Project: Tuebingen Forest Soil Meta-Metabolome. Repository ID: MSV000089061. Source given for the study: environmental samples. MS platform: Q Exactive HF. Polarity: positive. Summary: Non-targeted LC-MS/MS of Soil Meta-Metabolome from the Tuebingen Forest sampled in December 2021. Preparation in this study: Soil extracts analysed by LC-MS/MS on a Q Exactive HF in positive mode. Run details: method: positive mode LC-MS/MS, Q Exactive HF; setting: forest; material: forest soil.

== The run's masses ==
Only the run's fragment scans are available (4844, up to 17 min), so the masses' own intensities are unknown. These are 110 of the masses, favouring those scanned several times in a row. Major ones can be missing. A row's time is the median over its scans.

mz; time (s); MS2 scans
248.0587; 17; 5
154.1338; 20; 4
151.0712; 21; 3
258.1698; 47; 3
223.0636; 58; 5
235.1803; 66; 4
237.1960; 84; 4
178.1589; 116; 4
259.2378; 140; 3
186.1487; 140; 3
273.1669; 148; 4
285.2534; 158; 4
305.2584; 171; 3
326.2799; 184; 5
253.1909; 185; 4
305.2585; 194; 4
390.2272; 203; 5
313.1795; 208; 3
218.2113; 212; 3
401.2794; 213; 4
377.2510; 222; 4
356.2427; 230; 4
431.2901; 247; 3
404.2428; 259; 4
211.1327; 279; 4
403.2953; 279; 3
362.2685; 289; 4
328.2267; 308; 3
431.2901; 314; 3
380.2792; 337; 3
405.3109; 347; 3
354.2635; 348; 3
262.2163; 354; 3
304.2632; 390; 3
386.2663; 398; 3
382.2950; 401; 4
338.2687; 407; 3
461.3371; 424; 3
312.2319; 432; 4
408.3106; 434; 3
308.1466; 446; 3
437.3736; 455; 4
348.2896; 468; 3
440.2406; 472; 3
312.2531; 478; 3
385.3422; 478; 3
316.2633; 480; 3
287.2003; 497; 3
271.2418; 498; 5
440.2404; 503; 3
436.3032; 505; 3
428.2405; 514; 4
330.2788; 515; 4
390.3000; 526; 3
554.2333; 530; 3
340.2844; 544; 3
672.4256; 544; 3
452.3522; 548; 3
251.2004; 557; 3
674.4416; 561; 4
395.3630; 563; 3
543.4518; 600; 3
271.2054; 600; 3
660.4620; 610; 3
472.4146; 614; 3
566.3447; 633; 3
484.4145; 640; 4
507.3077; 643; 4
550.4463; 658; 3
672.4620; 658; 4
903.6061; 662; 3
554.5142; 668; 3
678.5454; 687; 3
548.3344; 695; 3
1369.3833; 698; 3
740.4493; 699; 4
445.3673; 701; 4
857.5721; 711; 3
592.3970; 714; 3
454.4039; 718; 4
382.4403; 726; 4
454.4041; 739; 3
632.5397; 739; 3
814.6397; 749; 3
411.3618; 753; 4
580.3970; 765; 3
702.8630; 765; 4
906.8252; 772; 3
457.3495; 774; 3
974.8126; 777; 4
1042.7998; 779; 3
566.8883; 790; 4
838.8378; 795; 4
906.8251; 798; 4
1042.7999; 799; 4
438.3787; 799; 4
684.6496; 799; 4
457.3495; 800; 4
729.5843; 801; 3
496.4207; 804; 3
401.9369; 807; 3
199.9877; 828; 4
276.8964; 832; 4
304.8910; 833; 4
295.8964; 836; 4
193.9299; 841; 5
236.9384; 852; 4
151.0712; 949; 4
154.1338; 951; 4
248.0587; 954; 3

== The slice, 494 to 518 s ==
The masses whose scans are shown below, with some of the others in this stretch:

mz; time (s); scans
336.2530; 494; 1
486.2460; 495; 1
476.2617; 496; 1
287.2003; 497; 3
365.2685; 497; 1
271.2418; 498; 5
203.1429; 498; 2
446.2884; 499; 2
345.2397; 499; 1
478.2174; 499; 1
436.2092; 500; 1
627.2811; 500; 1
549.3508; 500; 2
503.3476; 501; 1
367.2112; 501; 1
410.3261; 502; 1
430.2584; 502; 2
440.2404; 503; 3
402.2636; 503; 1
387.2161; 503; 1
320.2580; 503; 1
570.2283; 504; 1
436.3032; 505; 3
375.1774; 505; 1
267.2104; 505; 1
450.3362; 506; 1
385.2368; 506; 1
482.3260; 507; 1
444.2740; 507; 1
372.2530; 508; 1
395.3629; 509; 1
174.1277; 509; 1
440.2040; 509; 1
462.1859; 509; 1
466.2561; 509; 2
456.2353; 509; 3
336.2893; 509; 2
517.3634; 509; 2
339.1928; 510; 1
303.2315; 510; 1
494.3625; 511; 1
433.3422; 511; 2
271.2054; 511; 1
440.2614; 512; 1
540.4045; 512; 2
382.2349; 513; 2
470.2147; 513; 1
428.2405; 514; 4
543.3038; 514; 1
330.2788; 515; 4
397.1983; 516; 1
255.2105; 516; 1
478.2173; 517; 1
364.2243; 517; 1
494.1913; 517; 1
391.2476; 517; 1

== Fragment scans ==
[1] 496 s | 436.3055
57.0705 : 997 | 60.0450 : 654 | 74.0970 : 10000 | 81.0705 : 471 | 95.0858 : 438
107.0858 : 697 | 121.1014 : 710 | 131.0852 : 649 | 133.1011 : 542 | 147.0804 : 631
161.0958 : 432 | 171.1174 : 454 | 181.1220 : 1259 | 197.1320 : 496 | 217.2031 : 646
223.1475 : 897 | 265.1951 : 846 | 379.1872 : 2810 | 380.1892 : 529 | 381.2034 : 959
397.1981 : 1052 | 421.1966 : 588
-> Ion formula probably C25H42NO5+. Confidence 0.79.
Peaks:
57.0705 C4H9+
60.0450 C2H6NO+
74.0970 C4H12N+
81.0705 C6H9+
95.0858 C7H11+
107.0858 C8H11+
147.0804 C10H11O+
161.0958 C11H13O+
171.1174 C13H15+
181.1220 C11H17O2+
197.1320 C15H17+
223.1475 C17H19+

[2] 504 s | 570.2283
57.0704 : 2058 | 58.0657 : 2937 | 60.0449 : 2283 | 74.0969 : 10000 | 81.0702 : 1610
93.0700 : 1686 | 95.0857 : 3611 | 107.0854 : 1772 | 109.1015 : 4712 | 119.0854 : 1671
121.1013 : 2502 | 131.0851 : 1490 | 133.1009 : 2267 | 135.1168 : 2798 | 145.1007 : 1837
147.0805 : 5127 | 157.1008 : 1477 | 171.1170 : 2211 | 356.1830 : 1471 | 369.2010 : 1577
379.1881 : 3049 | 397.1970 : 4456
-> Small ions: 171.1170 C13H15+, 157.1008 C12H13+, 119.0854 C9H11+, 109.1015 C8H13+, 107.0854 C8H11+, 95.0857 C7H11+, 93.0700 C7H9+, 81.0702 C6H9+.

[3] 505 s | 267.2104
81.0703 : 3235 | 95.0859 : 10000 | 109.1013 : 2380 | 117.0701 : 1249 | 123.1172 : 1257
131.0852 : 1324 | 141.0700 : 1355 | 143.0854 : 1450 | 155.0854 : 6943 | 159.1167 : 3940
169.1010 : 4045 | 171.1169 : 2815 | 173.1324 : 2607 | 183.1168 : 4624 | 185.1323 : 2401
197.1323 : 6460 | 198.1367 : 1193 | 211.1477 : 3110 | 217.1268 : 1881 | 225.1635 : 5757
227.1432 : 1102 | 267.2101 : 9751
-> Composition C20H27+; not identified further. Confidence 1.00.
Peaks:
81.0703 C6H9+ (C14H18 lost)
95.0859 C7H11+ (C13H16 lost)
109.1013 C8H13+ (C12H14 lost)
117.0701 C9H9+ (C11H18 lost)
141.0700 C11H9+ (C9H18 lost)
143.0854 C11H11+ (C9H16 lost)
155.0854 C12H11+ (C8H16 lost)
169.1010 C13H13+ (C7H14 lost)
171.1169 C13H15+ (C7H12 lost)
183.1168 C14H15+ (C6H12 lost)
185.1323 C14H17+ (C6H10 lost)
197.1323 C15H17+ (C5H10 lost)
211.1477 C16H19+ (C4H8 lost)
225.1635 C17H21+ (C3H6 lost)
267.2101 precursor

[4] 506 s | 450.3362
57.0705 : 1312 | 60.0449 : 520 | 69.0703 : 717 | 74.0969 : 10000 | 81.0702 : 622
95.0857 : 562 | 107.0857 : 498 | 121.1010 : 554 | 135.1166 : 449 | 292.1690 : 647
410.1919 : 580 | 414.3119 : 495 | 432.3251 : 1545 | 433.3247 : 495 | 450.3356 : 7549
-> Neutral losses: H2O to 432.3251. Small ions: 95.0857 C7H11+, 81.0702 C6H9+, 69.0703 C5H9+.

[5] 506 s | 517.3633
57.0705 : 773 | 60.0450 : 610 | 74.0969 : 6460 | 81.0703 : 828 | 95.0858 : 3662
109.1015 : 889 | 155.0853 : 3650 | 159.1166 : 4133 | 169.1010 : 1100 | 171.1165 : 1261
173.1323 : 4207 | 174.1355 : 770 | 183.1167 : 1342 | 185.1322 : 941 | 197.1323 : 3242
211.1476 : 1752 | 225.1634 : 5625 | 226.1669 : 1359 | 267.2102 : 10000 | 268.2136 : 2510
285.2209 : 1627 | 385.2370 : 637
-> Ranked ion formulas (unconfirmed): C30H49N2O5+ 0.80. Under C30H49N2O5+: assigned ions: 385.2370 C24H33O4+, 285.2209 C20H29O+, 267.2102 C20H27+, 225.1634 C17H21+, 211.1476 C16H19+, 197.1323 C15H17+, 185.1322 C14H17+, 183.1167 C14H15+, 171.1165 C13H15+, 169.1010 C13H13+, 155.0853 C12H11+, 109.1015 C8H13+, 95.0858 C7H11+, 81.0703 C6H9+, 74.0969 C4H12N+, 60.0450 C2H6NO+, 57.0705 C4H9+.

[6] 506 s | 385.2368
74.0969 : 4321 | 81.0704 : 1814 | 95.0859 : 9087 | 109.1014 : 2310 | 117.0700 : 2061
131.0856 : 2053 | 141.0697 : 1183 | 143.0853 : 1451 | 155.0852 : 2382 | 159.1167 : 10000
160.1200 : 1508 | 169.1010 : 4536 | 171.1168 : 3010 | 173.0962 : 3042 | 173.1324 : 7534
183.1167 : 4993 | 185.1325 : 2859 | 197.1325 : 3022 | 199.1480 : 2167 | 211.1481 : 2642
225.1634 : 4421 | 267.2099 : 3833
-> Composition C24H33O4+; not identified further. Confidence 1.00.
Peaks:
81.0704 C6H9+
95.0859 C7H11+
109.1014 C8H13+
117.0700 C9H9+
141.0697 C11H9+
143.0853 C11H11+
155.0852 C12H11+
169.1010 C13H13+
171.1168 C13H15+
173.0962 C12H13O+
183.1167 C14H15+
185.1325 C14H17+
197.1325 C15H17+ (C9H16O4 lost)
199.1480 C15H19+ (C9H14O4 lost)
211.1481 C16H19+ (C8H14O4 lost)
225.1634 C17H21+ (C7H12O4 lost)
267.2099 C20H27+ (C4H6O4 lost)

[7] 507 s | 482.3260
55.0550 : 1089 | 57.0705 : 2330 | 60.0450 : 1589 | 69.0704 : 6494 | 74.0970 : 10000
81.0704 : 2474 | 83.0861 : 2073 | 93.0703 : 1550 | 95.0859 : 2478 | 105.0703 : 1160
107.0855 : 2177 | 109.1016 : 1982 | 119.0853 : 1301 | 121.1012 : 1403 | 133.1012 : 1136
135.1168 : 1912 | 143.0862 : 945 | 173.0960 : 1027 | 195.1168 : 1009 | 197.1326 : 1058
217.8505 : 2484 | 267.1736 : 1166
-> Ion formula probably C30H44NO4+. Confidence 0.77.
Peaks:
55.0550 C4H7+
57.0705 C4H9+
60.0450 C2H6NO+
69.0704 C5H9+
74.0970 C4H12N+
81.0704 C6H9+
83.0861 C6H11+
93.0703 C7H9+
95.0859 C7H11+
105.0703 C8H9+
107.0855 C8H11+
109.1016 C8H13+
119.0853 C9H11+
143.0862 C11H11+
173.0960 C12H13O+
195.1168 C15H15+
197.1326 C15H17+
267.1736 C19H23O+

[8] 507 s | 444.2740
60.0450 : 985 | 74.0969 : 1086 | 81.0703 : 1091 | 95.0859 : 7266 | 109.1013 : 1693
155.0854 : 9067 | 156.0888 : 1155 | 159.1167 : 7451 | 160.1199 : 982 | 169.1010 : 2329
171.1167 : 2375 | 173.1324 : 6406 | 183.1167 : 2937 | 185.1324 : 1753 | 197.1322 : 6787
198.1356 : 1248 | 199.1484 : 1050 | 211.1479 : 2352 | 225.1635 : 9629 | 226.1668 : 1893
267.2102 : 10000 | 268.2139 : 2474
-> Composition C26H38NO5+; not identified further. Confidence 0.92.
Peaks:
60.0450 C2H6NO+
74.0969 C4H12N+
81.0703 C6H9+
95.0859 C7H11+
109.1013 C8H13+
155.0854 C12H11+
169.1010 C13H13+
171.1167 C13H15+
183.1167 C14H15+
185.1324 C14H17+
197.1322 C15H17+
199.1484 C15H19+
211.1479 C16H19+
225.1635 C17H21+
267.2102 C20H27+ (C6H11NO5 lost)

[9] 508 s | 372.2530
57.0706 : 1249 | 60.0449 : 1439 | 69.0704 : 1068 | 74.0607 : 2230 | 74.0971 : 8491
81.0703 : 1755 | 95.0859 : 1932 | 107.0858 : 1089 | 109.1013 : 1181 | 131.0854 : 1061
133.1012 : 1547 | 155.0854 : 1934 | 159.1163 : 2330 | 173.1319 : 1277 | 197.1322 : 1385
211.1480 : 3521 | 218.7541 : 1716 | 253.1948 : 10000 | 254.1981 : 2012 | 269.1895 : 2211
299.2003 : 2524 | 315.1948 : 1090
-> Ion formula probably C23H34NO3+. Confidence 0.77.
Peaks:
57.0706 C4H9+
60.0449 C2H6NO+
69.0704 C5H9+
74.0607 C3H8NO+
74.0971 C4H12N+
81.0703 C6H9+
95.0859 C7H11+
107.0858 C8H11+
109.1013 C8H13+
155.0854 C12H11+
197.1322 C15H17+ (C8H17NO3 lost)
211.1480 C16H19+ (C7H15NO3 lost)
253.1948 C19H25+ (C4H9NO3 lost)
269.1895 C19H25O+ (C4H9NO2 lost)
299.2003 C20H27O2+ (C3H7NO lost)
315.1948 C20H27O3+ (C3H7N lost)

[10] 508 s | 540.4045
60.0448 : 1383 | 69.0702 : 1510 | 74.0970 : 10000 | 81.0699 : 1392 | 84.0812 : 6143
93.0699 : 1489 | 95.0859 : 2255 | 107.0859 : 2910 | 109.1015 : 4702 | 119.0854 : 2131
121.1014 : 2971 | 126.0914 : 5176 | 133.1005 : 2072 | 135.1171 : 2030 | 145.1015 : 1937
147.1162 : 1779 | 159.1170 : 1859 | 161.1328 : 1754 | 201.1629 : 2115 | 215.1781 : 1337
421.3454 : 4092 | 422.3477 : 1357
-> Small ions: 161.1328 C12H17+, 126.0914 C7H12NO+, 119.0854 C9H11+, 109.1015 C8H13+, 107.0859 C8H11+, 95.0859 C7H11+, 93.0699 C7H9+, 84.0812 C5H10N+, 81.0699 C6H9+, 69.0702 C5H9+, 60.0448 C2H6NO+.

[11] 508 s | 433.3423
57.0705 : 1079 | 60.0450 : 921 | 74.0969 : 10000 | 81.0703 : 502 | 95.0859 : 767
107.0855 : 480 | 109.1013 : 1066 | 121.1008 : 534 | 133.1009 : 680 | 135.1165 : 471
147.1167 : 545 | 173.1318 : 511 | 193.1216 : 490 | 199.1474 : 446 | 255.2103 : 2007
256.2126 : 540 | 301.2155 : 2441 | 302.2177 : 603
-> Ion formula probably C26H45N2O3+. Confidence 0.59.
Peaks:
57.0705 C4H9+
60.0450 C2H6NO+
74.0969 C4H12N+
81.0703 C6H9+
95.0859 C7H11+
107.0855 C8H11+
109.1013 C8H13+
193.1216 C12H17O2+
199.1474 C15H19+
255.2103 C19H27+ (C7H18N2O3 lost)
301.2155 C20H29O2+ (C6H16N2O lost)

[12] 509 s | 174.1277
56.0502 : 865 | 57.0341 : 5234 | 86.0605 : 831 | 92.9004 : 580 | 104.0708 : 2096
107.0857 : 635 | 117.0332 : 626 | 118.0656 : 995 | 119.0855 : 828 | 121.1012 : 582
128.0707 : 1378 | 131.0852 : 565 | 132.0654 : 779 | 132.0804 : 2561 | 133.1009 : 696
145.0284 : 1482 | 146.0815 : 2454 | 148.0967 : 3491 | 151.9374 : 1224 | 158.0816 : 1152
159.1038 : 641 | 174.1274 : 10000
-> Ion formula probably C12H16N+. Some main peaks are unassigned, so the spectrum may be mixed.

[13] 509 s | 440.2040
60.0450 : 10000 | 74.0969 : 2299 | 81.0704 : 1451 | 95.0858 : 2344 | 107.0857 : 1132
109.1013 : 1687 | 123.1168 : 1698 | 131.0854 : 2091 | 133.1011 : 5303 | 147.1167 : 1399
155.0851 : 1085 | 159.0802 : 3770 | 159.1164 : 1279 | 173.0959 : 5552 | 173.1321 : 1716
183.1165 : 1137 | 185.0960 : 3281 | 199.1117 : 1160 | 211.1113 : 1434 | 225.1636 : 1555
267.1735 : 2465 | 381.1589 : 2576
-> Small ions: 159.0802 C11H11O+, 109.1013 C8H13+, 107.0857 C8H11+, 95.0858 C7H11+, 81.0704 C6H9+, 74.0969 C4H12N+.

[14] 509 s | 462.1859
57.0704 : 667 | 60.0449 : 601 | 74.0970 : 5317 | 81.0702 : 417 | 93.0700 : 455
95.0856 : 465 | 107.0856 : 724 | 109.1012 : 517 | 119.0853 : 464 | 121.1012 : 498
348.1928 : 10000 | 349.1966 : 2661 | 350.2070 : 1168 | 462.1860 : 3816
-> Small ions: 109.1012 C8H13+, 107.0856 C8H11+.

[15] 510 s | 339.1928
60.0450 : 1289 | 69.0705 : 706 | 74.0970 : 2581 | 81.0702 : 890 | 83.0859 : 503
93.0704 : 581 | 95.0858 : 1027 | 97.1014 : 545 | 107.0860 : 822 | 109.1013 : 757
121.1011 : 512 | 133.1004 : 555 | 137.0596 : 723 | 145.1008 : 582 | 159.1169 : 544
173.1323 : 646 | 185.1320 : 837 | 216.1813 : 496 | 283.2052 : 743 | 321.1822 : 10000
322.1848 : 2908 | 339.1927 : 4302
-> Ion C20H28NaO3+, likely [M+Na]+ of C20H28O3; structure open. Confidence 0.97.
Peaks:
69.0705 C5H9+
81.0702 C6H9+
83.0859 C6H11+
93.0704 C7H9+
95.0858 C7H11+
97.1014 C7H13+
107.0860 C8H11+
109.1013 C8H13+
137.0596 C8H9O2+
185.1320 C14H17+ (C6H11NaO3 lost)
321.1822 C20H26NaO2+ (H2O lost)
339.1927 precursor
Candidates for C20H28O3 [M+Na]+, with the chance of each:
0.18 CC(C)(O)c1ccc2c(c1)CCC1C(C)(C(=O)O)CCCC21C
0.06 CC1CCC2CC3=C(C(=O)O)C(C=O)CC31C2(C)C1CCCC1
0.04 CC(C)c1ccc2c(c1)C(O)CC1C(C)(C(=O)O)CCCC21C
0.72 other

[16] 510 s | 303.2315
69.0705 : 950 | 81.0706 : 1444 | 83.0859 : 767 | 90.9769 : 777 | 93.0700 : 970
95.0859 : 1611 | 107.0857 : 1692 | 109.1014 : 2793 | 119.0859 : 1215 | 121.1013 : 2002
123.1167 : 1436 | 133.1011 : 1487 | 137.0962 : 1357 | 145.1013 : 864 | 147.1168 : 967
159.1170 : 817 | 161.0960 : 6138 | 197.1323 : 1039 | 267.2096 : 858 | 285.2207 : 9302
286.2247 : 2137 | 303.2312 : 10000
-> Composition C20H31O2+; not identified further. Confidence 1.00.
Peaks:
69.0705 C5H9+
81.0706 C6H9+
83.0859 C6H11+
93.0700 C7H9+
95.0859 C7H11+
107.0857 C8H11+ (C12H20O2 lost)
109.1014 C8H13+ (C12H18O2 lost)
119.0859 C9H11+ (C11H20O2 lost)
137.0962 C9H13O+ (C11H18O lost)
161.0960 C11H13O+ (C9H18O lost)
285.2207 C20H29O+ (H2O lost)
303.2312 precursor
Candidates for C20H30O2 [M+H]+, with the chance of each:
0.15 Norethandrolone, CCC1(O)CCC2C3CCC4=CC(=O)CCC4C3CCC21C
0.05 C=C1C(=O)C23CCC4C(C)(C)CCCC4(C)C2C(O)CC1C3
0.04 C=C1C(=O)C23CC1CCC2C1(C)CCCC(C)(C)C1CC3O
0.04 Mibolerone, CC1CC2=CC(=O)CCC2C2CCC3(C)C(CCC3(C)O)C12
0.72 other

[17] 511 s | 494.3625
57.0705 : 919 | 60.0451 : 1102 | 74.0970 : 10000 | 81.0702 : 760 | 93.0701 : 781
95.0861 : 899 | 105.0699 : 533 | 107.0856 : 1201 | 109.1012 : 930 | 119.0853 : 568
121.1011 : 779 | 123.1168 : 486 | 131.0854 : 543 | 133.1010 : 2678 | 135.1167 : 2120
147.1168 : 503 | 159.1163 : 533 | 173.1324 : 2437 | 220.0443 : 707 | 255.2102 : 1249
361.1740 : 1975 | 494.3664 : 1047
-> Composition C32H48NO3+; not identified further. This ion alone may not settle the call. Confidence 0.97.
Peaks:
57.0705 C4H9+
60.0451 C2H6NO+
74.0970 C4H12N+
81.0702 C6H9+
93.0701 C7H9+
95.0861 C7H11+
105.0699 C8H9+
107.0856 C8H11+
109.1012 C8H13+
119.0853 C9H11+
255.2102 C19H27+
494.3664 precursor

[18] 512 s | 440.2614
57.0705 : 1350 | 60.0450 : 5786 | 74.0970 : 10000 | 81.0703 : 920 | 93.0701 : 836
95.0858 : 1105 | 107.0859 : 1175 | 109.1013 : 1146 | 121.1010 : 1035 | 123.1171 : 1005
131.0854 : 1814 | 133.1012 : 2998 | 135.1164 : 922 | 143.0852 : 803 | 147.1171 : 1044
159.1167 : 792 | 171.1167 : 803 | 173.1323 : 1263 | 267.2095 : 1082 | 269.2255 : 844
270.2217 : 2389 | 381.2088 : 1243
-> Small ions: 171.1167 C13H15+, 143.0852 C11H11+, 109.1013 C8H13+, 107.0859 C8H11+, 95.0858 C7H11+, 93.0701 C7H9+, 81.0703 C6H9+.

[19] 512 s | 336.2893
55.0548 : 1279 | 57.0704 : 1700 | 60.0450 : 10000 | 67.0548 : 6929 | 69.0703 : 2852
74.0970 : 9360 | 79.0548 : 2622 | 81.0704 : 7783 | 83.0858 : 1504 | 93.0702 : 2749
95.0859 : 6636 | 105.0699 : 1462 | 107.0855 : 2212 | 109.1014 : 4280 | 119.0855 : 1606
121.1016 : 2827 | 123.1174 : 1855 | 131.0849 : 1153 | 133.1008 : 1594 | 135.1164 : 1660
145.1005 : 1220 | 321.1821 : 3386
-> Composition C21H38NO2+; not identified further. Confidence 1.00.
Peaks:
55.0548 C4H7+
57.0704 C4H9+
67.0548 C5H7+
69.0703 C5H9+
79.0548 C6H7+
81.0704 C6H9+
83.0858 C6H11+
93.0702 C7H9+
95.0859 C7H11+
105.0699 C8H9+
107.0855 C8H11+
109.1014 C8H13+
119.0855 C9H11+

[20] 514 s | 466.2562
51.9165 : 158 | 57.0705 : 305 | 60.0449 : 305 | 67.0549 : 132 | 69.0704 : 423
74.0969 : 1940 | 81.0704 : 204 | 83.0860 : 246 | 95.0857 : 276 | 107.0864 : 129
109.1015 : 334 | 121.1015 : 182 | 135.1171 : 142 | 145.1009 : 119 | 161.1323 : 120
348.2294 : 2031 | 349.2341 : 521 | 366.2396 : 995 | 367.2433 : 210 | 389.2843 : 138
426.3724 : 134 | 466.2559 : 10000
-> Ion formula probably C26H37NNaO5+. This ion alone may not settle the call. Confidence 0.89.
Peaks:
57.0705 C4H9+
60.0449 C2H6NO+
67.0549 C5H7+
69.0704 C5H9+
74.0969 C4H12N+
81.0704 C6H9+
83.0860 C6H11+
95.0857 C7H11+
107.0864 C8H11+
109.1015 C8H13+
161.1323 C12H17+
348.2294 C22H31NNaO+ (C4H6O4 lost)
366.2396 C22H33NNaO2+ (C4H4O3 lost)
466.2559 precursor

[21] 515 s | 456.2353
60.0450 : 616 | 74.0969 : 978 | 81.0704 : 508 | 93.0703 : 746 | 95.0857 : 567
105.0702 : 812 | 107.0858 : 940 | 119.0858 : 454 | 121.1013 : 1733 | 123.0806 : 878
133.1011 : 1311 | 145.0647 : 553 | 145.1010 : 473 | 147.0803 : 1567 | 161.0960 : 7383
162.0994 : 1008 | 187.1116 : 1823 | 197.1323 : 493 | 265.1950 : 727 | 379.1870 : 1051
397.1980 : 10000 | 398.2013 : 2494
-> Small ions: 123.0806 C8H11O+, 107.0858 C8H11+, 105.0702 C8H9+, 95.0857 C7H11+, 93.0703 C7H9+, 81.0704 C6H9+, 74.0969 C4H12N+. Ranked ion formulas (unconfirmed): C19H39NO9P+ 0.40; C24H35NNaO6+ 0.14.

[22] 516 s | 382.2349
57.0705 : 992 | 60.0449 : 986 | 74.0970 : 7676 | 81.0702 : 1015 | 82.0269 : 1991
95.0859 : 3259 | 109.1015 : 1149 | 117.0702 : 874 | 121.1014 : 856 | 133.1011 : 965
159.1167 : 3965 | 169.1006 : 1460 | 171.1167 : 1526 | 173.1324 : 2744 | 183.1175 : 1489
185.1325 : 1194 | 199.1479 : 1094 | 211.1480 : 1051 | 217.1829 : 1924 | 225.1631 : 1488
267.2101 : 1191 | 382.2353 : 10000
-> Ion C22H33NNaO3+, likely [M+Na]+ of C22H33NO3; structure open. A better scan would help confirm this. Confidence 0.81.
Peaks:
57.0705 C4H9+
60.0449 C2H6NO+
74.0970 C4H12N+
81.0702 C6H9+
82.0269 C2H5NNaO+
95.0859 C7H11+
109.1015 C8H13+
117.0702 C9H9+
169.1006 C13H13+
171.1167 C13H15+
183.1175 C14H15+ (C8H18NNaO3 lost)
185.1325 C14H17+ (C8H16NNaO3 lost)
199.1479 C15H19+ (C7H14NNaO3 lost)
211.1480 C16H19+ (C6H14NNaO3 lost)
217.1829 C15H23N+•
225.1631 C17H21+ (C5H12NNaO3 lost)
267.2101 C20H27+ (C2H6NNaO3 lost)
382.2353 precursor
Candidates for C22H33NO3 [M+Na]+, with the chance of each:
0.26 CC(=O)NC1CCC2(C)C(=CCC3C2CCC2(C)C(C(=O)O)CCC32)C1
0.07 CC1(C(=O)O)CCCC2(C)C3CC4C#CC3(CCC12)CC4C[N+](C)(C)[O-]
0.67 other

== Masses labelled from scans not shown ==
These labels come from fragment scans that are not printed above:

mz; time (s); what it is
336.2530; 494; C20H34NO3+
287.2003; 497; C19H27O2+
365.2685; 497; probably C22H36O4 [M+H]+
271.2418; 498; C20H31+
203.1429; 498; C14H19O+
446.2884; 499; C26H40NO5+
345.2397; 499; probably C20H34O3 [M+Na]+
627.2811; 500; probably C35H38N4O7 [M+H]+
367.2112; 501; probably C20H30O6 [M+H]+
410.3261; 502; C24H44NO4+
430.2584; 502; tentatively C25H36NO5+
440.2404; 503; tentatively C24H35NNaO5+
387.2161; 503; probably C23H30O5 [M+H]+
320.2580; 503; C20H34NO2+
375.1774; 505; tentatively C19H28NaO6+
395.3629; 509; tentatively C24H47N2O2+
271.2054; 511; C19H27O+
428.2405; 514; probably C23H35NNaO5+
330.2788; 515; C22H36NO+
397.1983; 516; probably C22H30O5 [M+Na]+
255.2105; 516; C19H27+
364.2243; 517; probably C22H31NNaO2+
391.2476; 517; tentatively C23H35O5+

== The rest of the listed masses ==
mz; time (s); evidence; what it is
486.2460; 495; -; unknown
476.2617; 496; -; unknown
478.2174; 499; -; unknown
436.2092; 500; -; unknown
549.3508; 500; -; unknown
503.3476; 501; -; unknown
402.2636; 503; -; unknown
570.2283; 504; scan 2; unknown
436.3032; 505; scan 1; tentatively C25H42NO5+
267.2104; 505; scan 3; C20H27+
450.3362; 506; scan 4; unknown
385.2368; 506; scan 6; C24H33O4+
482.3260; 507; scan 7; tentatively C30H44NO4+
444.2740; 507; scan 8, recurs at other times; C26H38NO5+ (perhaps background, or a peak's tail)
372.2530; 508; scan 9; tentatively C23H34NO3+
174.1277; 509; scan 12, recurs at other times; tentatively C12H16N+ (the spectrum may be mixed) (perhaps background, or a peak's tail)
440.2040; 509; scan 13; unknown
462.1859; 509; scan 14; unknown
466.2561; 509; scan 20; tentatively C26H37NNaO5+
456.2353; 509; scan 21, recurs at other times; unknown (perhaps background, or a peak's tail)
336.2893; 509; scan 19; C21H38NO2+
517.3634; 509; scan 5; unknown
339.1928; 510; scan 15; probably C20H28O3 [M+Na]+
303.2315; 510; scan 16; C20H31O2+
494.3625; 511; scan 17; probably C32H48NO3+
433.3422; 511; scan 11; tentatively C26H45N2O3+
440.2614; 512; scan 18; unknown
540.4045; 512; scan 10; unknown
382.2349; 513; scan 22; probably C22H33NO3 [M+Na]+
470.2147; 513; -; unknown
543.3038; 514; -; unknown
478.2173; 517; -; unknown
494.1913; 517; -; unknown